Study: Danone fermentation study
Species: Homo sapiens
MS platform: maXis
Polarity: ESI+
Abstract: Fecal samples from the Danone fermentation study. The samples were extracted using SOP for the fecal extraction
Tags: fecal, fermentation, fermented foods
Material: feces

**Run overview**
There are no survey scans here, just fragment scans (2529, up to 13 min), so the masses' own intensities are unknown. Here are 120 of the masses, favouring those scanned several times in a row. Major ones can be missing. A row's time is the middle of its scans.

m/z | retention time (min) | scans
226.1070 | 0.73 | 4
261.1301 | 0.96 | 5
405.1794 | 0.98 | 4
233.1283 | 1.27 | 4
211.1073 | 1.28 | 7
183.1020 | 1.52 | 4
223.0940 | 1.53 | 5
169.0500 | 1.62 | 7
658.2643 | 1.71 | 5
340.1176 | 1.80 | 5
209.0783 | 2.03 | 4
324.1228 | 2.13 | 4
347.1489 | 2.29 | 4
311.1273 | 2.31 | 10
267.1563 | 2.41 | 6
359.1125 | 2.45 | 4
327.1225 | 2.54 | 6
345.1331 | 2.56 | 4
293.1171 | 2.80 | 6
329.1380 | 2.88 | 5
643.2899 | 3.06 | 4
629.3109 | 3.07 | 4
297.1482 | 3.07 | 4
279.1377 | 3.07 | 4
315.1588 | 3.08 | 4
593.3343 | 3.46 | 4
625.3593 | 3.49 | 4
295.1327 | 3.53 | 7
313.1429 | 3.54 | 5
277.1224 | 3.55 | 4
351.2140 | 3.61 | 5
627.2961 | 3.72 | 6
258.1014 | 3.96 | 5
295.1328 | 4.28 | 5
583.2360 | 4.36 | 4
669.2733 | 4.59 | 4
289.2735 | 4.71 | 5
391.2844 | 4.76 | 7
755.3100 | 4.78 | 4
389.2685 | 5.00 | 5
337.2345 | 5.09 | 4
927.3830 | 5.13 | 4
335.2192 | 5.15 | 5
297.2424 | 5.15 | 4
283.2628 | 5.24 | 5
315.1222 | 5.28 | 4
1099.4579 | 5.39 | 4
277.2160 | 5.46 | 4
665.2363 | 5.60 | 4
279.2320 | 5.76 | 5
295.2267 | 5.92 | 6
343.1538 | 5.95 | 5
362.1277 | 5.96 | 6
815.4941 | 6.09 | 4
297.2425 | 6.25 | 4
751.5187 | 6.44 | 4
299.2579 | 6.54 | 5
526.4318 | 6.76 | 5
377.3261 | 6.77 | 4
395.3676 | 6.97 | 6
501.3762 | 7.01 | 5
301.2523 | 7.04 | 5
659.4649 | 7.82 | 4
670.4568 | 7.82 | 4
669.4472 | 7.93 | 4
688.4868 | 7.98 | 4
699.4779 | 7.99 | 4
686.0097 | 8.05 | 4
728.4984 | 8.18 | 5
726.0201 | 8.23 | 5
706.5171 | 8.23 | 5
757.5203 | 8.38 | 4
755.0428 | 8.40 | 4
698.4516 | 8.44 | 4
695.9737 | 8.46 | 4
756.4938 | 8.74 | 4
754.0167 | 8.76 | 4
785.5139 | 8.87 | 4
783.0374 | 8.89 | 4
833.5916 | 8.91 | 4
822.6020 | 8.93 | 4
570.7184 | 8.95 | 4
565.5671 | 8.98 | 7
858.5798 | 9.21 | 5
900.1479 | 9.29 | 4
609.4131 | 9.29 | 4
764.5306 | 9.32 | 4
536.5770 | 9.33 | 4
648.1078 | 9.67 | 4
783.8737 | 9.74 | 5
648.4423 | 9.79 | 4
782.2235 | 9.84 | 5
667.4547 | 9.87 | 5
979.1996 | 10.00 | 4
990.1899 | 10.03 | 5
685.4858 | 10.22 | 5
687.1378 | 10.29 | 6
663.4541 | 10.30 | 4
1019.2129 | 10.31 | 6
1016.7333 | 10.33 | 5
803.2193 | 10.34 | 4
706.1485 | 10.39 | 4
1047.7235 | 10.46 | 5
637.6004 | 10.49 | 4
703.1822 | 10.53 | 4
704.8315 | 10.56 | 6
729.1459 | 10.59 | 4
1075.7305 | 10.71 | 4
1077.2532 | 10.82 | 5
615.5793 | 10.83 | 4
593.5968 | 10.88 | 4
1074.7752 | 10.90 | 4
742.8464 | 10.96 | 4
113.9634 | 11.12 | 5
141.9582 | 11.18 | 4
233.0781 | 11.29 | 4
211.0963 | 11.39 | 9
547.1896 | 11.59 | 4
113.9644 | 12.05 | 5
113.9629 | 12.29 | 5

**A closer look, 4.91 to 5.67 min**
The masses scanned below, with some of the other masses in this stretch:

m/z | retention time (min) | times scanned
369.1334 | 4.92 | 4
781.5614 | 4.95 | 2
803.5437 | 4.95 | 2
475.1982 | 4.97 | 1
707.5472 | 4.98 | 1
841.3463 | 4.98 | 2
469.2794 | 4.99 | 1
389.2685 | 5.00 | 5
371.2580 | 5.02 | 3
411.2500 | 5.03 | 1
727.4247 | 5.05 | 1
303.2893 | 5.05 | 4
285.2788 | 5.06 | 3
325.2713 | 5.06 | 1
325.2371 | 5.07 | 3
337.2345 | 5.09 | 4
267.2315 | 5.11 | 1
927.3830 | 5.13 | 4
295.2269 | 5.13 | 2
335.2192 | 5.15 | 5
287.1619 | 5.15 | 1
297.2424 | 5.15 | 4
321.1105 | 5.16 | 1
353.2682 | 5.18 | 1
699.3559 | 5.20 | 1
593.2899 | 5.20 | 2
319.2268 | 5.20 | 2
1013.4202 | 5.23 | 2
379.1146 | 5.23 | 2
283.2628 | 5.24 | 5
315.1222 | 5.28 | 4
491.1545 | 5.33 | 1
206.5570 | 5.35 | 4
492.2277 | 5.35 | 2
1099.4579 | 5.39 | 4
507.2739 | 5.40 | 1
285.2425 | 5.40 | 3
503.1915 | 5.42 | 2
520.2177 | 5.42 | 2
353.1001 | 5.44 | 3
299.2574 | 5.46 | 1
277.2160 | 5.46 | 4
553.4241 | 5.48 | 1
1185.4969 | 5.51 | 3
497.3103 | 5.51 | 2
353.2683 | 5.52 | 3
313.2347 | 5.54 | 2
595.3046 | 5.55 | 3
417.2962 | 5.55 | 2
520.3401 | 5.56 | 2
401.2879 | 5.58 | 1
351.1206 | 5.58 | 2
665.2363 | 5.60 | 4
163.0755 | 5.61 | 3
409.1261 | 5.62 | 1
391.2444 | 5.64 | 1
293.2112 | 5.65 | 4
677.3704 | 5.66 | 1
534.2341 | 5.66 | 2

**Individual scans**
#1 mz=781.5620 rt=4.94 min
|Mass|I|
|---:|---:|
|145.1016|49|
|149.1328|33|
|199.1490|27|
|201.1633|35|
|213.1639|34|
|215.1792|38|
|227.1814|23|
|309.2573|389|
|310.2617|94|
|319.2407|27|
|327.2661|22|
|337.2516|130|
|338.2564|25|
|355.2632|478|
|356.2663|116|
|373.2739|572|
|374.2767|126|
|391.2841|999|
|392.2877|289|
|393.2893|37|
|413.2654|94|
Ion formula C48H77O8+; adduct and structure open. Class: Steroids and steroid derivatives.
Peak assignments:
391.2841 C24H39O4+
373.2739 C24H37O3+
355.2632 C24H35O2+
337.2516 C24H33O+
309.2573 C23H33+
145.1016 C11H13+

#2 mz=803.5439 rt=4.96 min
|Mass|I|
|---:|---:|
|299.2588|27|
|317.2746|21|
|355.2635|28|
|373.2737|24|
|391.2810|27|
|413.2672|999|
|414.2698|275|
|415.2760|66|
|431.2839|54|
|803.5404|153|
Ion formula C48H76NaO8+; adduct and structure open.

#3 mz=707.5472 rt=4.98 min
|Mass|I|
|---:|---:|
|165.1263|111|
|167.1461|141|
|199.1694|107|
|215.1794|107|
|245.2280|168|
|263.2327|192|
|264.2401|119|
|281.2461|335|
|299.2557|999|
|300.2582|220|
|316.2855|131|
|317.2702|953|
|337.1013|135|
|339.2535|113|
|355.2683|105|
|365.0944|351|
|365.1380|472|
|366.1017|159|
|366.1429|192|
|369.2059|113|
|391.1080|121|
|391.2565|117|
No annotation.

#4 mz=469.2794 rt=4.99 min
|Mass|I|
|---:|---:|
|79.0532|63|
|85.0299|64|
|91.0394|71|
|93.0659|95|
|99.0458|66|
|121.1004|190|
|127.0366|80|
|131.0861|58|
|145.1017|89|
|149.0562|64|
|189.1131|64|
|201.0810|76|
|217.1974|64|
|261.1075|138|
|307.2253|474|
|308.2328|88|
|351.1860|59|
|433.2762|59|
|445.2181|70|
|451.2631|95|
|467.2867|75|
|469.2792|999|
Ion formula C25H41O8+; adduct and structure open.

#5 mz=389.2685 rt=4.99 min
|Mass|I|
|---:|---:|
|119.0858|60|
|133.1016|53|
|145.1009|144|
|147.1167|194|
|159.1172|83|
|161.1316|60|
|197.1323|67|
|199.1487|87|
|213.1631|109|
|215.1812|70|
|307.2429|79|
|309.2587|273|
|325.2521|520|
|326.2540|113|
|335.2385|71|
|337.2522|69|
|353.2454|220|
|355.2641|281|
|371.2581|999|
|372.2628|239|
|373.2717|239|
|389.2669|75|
Ion formula C24H37O4+; adduct and structure open.
Peak assignments:
389.2669 C24H37O4+ precursor
371.2581 C24H35O3+ (loss of H2O)
353.2454 C24H33O2+ (loss of 2 H2O)
325.2521 C23H33O+ (loss of CH2O2 + H2O)
309.2587 C23H33+ (loss of CH4O4)
307.2429 C23H31+
213.1631 C16H21+ (loss of C8H16O4)
199.1487 C15H19+ (loss of C9H18O4)
197.1323 C15H17+ (loss of C9H20O4)
161.1316 C12H17+
159.1172 C12H15+
147.1167 C11H15+
145.1009 C11H13+
133.1016 C10H13+
119.0858 C9H11+

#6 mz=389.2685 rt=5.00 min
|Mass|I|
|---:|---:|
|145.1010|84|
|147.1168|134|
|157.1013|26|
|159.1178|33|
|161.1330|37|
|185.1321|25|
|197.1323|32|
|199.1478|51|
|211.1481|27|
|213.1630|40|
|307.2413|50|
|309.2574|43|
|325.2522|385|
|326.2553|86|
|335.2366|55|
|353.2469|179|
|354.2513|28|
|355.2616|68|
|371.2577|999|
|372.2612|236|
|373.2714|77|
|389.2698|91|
Ion formula C24H37O4+; adduct and structure open.
Peak assignments:
389.2698 C24H37O4+ precursor
371.2577 C24H35O3+ (loss of H2O)
353.2469 C24H33O2+ (loss of 2 H2O)
335.2366 C24H31O+ (loss of 3 H2O)
325.2522 C23H33O+ (loss of CH2O2 + H2O)
309.2574 C23H33+ (loss of CH4O4)
307.2413 C23H31+
213.1630 C16H21+ (loss of C8H16O4)
199.1478 C15H19+ (loss of C9H18O4)
147.1168 C11H15+
145.1010 C11H13+

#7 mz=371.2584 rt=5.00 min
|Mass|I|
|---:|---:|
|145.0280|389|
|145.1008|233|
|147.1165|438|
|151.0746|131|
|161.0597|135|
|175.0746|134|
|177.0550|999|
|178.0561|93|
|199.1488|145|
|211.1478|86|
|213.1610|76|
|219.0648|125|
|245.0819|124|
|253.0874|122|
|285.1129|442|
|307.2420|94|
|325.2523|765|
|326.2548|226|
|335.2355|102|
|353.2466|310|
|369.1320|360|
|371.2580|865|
Ion formula C24H35O3+; adduct and structure open.
Peak assignments:
371.2580 C24H35O3+ precursor
353.2466 C24H33O2+ (loss of H2O)
335.2355 C24H31O+ (loss of 2 H2O)
325.2523 C23H33O+ (loss of CH2O2)
307.2420 C23H31+ (loss of CH2O2 + H2O)
211.1478 C16H19+ (loss of C8H16O3)
199.1488 C15H19+ (loss of C9H16O3)
177.0550 C10H9O3+ (loss of C14H26)
175.0746 C11H11O2+ (loss of C13H24O)
161.0597 C10H9O2+
151.0746 C9H11O2+
147.1165 C11H15+
145.1008 C11H13+
145.0280 C9H5O2+

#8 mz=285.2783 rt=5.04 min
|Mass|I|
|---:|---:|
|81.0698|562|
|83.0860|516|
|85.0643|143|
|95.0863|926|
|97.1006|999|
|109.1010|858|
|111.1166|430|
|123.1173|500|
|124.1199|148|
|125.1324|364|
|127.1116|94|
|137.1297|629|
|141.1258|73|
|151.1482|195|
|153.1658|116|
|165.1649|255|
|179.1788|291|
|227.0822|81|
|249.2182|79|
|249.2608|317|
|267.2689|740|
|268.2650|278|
Ion formula C18H37O2+; adduct and structure open. Class: Fatty Acyls.
Peak assignments:
267.2689 C18H35O+ (loss of H2O)
151.1482 C11H19+
127.1116 C8H15O+ (loss of C10H22O)
125.1324 C9H17+ (loss of C9H20O2)
123.1173 C9H15+
111.1166 C8H15+ (loss of C10H22O2)
109.1010 C8H13+
97.1006 C7H13+ (loss of C11H24O2)
95.0863 C7H11+
85.0643 C5H9O+
83.0860 C6H11+
81.0698 C6H9+

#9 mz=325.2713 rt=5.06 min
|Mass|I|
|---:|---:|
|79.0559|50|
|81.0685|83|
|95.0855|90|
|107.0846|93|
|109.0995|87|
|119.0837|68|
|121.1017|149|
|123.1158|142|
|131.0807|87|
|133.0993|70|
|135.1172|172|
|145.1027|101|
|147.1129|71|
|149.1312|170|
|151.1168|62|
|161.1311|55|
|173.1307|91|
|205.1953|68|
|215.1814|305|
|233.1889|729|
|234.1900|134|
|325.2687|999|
Fragments with one fitting formula: 121.1017 C9H13+, 107.0846 C8H11+, 95.0855 C7H11+.

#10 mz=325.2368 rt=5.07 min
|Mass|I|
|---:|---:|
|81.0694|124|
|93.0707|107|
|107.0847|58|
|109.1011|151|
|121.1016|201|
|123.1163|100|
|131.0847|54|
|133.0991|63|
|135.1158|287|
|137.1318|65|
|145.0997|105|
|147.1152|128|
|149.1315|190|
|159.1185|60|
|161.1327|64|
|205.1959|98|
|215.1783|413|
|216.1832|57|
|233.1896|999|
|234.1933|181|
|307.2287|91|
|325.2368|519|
Likely the lipid MG 16:3 (C19H32O4, [M+H]+).
Peak assignments:
325.2368 C19H33O4+ precursor
233.1896 C16H25O+ (loss of C3H8O3)
215.1783 C16H23+
205.1959 C15H25+ (loss of C4H8O4)
161.1327 C12H17+ (loss of C7H16O4)
149.1315 C11H17+ (loss of C8H16O4)
137.1318 C10H17+ (loss of C9H16O4)
135.1158 C10H15+ (loss of C9H18O4)
131.0847 C10H11+
123.1163 C9H15+
121.1016 C9H13+
109.1011 C8H13+
107.0847 C8H11+
93.0707 C7H9+
81.0694 C6H9+

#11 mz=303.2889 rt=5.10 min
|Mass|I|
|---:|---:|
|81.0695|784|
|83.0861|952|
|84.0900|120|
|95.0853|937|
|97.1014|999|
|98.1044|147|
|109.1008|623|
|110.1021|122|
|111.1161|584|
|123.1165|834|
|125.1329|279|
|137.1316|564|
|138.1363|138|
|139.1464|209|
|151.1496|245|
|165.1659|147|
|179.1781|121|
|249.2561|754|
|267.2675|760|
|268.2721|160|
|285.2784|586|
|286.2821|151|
Ion formula probably C18H39O3+. This ion alone may not settle the call.
Peak assignments:
285.2784 C18H37O2+ (loss of H2O)
267.2675 C18H35O+ (loss of 2 H2O)
249.2561 C18H33+ (loss of 3 H2O)
137.1316 C10H17+
125.1329 C9H17+
123.1165 C9H15+
111.1161 C8H15+
109.1008 C8H13+
97.1014 C7H13+
95.0853 C7H11+
83.0861 C6H11+
81.0695 C6H9+

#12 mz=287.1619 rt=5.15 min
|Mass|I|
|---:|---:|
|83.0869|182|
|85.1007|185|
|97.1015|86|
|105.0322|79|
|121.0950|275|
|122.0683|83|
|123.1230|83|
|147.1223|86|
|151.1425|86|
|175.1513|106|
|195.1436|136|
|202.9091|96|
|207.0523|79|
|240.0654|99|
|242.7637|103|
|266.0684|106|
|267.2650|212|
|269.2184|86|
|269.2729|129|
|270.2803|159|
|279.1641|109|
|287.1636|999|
Fragments with one fitting formula: 97.1015 C7H13+, 85.1007 C6H13+.

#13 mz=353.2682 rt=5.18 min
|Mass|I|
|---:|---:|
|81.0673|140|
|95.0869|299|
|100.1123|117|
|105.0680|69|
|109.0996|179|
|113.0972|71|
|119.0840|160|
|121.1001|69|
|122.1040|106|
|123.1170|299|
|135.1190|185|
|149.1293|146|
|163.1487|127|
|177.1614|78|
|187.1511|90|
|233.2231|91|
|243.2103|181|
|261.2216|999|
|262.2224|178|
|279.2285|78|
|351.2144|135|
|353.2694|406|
C21H37O4+; most likely C21H36O4 as [M+H]+. No structure assigned.

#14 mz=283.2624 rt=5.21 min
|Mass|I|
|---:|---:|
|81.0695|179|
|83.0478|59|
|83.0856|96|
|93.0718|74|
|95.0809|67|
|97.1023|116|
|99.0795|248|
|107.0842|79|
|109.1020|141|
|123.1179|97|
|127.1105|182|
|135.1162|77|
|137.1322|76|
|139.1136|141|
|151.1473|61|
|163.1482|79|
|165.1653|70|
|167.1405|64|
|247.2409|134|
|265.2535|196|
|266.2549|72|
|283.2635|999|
Ion formula C18H35O2+; adduct and structure open.

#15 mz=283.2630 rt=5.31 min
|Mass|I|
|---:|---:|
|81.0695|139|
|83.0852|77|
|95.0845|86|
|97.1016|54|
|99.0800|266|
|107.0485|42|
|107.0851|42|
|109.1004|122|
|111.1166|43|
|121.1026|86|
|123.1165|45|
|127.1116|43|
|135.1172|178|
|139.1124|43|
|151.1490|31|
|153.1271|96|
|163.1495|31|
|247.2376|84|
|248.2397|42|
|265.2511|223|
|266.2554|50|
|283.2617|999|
Ion formula C18H35O2+; adduct and structure open.
Peak assignments:
283.2617 C18H35O2+ precursor
265.2511 C18H33O+ (loss of H2O)
153.1271 C10H17O+ (loss of C8H18O)
139.1124 C9H15O+ (loss of C9H20O)
135.1172 C10H15+
127.1116 C8H15O+ (loss of C10H20O)
123.1165 C9H15+ (loss of C9H20O2)
111.1166 C8H15+ (loss of C10H20O2)
109.1004 C8H13+ (loss of C10H22O2)
107.0851 C8H11+
99.0800 C6H11O+ (loss of C12H24O)
97.1016 C7H13+ (loss of C11H22O2)
95.0845 C7H11+ (loss of C11H24O2)
83.0852 C6H11+
81.0695 C6H9+

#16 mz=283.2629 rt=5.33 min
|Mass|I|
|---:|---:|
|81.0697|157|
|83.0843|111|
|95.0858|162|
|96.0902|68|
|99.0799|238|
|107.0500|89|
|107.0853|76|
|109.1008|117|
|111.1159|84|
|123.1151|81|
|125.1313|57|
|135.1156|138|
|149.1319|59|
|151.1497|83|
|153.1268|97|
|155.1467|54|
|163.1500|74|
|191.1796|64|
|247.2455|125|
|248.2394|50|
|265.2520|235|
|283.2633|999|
Ion formula C18H35O2+; adduct and structure open.
Peak assignments:
283.2633 C18H35O2+ precursor
265.2520 C18H33O+ (loss of H2O)
153.1268 C10H17O+ (loss of C8H18O)
149.1319 C11H17+
125.1313 C9H17+ (loss of C9H18O2)
111.1159 C8H15+ (loss of C10H20O2)
109.1008 C8H13+ (loss of C10H22O2)
107.0853 C8H11+
99.0799 C6H11O+ (loss of C12H24O)
95.0858 C7H11+ (loss of C11H24O2)
81.0697 C6H9+

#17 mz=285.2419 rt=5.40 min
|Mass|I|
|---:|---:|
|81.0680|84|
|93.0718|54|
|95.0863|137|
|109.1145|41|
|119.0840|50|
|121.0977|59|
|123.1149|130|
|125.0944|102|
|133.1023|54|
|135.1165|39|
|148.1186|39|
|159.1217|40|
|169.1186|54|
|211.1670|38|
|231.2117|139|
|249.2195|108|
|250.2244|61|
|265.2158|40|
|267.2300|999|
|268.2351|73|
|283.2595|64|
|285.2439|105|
C17H33O3+; most likely C17H32O3 as [M+H]+. No structure assigned.

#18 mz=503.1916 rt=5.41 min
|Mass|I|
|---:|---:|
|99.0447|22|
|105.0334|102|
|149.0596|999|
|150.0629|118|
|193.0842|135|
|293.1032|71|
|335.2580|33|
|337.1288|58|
C26H31O10+; most likely C26H30O10 as [M+H]+. No structure assigned. Class: Benzene and substituted derivatives.
Peak assignments:
337.1288 C17H21O7+ (loss of C9H10O3)
293.1032 C15H17O6+
149.0596 C9H9O2+
105.0334 C7H5O+
Structure candidates for C26H30O10 [M+H]+, most likely first:
O=C(CCC(=O)OCCOCCOC(=O)c1ccccc1)OCCOCCOC(=O)c1ccccc1 (in silico), p=0.22
none of these, p=0.78

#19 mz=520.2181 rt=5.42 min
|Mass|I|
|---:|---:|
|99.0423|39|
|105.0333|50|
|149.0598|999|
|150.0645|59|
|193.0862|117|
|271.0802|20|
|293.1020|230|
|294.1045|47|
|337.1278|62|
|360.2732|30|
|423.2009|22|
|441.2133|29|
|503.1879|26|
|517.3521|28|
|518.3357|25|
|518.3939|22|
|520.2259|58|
Elutes with scan 18, and the two masses fit one molecule, C26H30O10, as [M+H]+ there and [M+NH4]+ here. The ion is then C26H34NO10+.
Peak assignments:
337.1278 C17H21O7+ (loss of C9H13NO3)
293.1020 C15H17O6+
193.0862 C11H13O3+
149.0598 C9H9O2+
105.0333 C7H5O+
Structure candidates for C26H30O10 [M+NH4]+, most likely first:
O=C(CCC(=O)OCCOCCOC(=O)c1ccccc1)OCCOCCOC(=O)c1ccccc1 (in silico), p=0.23
none of these, p=0.77

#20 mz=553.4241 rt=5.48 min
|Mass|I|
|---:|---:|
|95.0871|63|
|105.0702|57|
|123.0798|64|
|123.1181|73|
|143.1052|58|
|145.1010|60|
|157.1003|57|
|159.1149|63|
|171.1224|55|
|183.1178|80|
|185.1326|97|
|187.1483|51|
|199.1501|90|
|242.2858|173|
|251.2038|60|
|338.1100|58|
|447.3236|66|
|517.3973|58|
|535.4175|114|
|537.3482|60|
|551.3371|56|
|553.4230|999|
Fragments with one fitting formula: 157.1003 C12H13+, 145.1010 C11H13+, 105.0702 C8H9+.

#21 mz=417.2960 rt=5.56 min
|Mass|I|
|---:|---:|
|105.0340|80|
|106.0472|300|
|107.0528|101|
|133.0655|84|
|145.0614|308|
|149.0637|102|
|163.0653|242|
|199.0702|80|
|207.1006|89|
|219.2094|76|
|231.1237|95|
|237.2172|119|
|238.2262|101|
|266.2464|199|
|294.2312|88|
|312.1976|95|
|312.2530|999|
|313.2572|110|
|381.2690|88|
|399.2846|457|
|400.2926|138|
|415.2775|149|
Ion formula probably C21H41N2O6+.
Peak assignments:
399.2846 C21H39N2O5+ (loss of H2O)
312.2530 C18H34NO3+ (loss of C3H7NO3)
266.2464 C17H32NO+ (loss of C4H9NO5)
231.1237 C11H19O5+ (loss of C10H22N2O)
219.2094 C16H27+ (loss of C5H14N2O6)
207.1006 C12H15O3+
199.0702 C8H11N2O4+
145.0614 C5H9N2O3+
133.0655 C9H9O+
105.0340 C7H5O+

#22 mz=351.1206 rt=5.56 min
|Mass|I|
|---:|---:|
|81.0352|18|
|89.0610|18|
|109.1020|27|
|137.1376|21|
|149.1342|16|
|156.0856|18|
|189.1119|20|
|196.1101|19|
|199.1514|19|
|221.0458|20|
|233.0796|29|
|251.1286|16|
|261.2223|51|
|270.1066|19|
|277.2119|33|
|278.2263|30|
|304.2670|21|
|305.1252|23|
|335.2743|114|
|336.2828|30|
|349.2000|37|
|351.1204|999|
Ion formula C19H20NaO5+; adduct and structure open. This ion alone may not settle the call.

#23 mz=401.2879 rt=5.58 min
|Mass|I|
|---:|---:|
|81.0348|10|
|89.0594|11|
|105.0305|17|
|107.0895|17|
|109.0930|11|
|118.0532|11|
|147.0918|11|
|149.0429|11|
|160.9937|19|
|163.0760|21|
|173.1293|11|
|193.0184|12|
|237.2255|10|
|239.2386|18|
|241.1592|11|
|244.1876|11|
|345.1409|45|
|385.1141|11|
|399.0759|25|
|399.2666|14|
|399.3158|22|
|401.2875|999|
Fragments with one fitting formula: 147.0918 C9H11N2+, 89.0594 C4H9O2+.

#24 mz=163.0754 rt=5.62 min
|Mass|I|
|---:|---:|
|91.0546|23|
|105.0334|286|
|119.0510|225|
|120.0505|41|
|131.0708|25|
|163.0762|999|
Ion formula C10H11O2+; adduct and structure open. This scan alone may not settle the call.
Peak assignments:
163.0762 C10H11O2+ precursor
105.0334 C7H5O+ (loss of C3H6O)
91.0546 C7H7+ (loss of C3H4O2)
Structure candidates for C10H10O2 [M+H]+, most likely first:
Benzoylacetone, CC(=O)CC(=O)c1ccccc1, p=0.12
none of these, p=0.88

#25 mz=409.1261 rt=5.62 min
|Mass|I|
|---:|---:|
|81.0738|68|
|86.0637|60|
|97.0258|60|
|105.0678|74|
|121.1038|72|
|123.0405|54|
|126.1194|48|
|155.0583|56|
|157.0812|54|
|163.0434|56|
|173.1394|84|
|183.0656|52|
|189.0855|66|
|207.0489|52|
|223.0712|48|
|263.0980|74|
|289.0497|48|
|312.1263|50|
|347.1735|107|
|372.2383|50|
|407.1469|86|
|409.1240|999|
Ion formula probably C21H22NaO7+. This scan alone may not settle the call.

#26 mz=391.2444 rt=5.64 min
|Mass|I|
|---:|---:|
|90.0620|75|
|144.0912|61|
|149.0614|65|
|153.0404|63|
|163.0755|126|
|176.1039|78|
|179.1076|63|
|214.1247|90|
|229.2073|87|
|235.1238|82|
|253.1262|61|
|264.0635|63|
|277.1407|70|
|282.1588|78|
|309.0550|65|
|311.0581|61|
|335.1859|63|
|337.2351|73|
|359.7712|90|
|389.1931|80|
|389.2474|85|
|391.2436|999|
Ion formula probably C21H36NaO5+. This scan alone may not settle the call.

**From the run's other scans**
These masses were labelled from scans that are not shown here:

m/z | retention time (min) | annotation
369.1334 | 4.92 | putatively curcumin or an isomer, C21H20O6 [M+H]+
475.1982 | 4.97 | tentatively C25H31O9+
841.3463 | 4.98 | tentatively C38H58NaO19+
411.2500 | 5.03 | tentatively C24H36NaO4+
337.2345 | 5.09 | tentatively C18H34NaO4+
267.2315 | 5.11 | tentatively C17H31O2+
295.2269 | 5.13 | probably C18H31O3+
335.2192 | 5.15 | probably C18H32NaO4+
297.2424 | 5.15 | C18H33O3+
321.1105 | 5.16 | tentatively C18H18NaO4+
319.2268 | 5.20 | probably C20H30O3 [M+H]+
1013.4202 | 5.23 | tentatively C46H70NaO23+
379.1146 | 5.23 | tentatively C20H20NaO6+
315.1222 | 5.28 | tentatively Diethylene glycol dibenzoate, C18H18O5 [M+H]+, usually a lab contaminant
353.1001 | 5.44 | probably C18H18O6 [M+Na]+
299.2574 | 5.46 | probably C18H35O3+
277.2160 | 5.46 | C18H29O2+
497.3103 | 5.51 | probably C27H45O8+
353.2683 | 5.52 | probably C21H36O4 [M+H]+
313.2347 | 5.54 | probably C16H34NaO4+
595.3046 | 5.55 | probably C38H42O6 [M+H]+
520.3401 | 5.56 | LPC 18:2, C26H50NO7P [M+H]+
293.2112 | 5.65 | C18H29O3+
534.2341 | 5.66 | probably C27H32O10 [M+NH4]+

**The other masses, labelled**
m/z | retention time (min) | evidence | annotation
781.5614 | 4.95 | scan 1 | C48H77O8+
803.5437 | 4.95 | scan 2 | C48H76NaO8+
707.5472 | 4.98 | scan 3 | no label
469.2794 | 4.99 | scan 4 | probably C25H41O8+
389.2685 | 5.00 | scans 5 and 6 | C24H37O4+
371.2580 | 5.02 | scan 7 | C24H35O3+
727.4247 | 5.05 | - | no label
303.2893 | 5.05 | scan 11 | tentatively C18H39O3+
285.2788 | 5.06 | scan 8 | C18H37O2+
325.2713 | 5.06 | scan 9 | no label
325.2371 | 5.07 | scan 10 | likely MG 16:3, C19H32O4 [M+H]+
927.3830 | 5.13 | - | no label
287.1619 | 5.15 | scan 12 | no label
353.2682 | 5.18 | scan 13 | probably C21H36O4 [M+H]+
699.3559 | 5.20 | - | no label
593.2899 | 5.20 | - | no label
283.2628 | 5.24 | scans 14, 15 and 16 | probably C18H35O2+
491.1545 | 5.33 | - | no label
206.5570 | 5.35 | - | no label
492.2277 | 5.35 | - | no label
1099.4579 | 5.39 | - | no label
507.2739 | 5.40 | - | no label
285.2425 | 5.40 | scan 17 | probably C17H32O3 [M+H]+
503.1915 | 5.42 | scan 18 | probably C26H30O10 [M+H]+
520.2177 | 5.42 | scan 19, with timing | probably [M+NH4]+ of the molecule that gives 503.1915 (C26H30O10)
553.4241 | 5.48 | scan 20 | no label
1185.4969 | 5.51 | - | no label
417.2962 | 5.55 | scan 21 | tentatively C21H41N2O6+
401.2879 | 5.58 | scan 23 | no label
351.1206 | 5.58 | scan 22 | probably C19H20NaO5+
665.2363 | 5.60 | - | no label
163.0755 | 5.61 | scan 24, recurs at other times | probably C10H11O2+ (perhaps background, or a peak's tail)
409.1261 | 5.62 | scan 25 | tentatively C21H22NaO7+
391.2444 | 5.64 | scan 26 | tentatively C21H36NaO5+
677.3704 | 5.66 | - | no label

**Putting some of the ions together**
- At 5.42 min, 2 masses probably come from one molecule, C26H30O10: 503.1915 [M+H]+ and 520.2177 [M+NH4]+.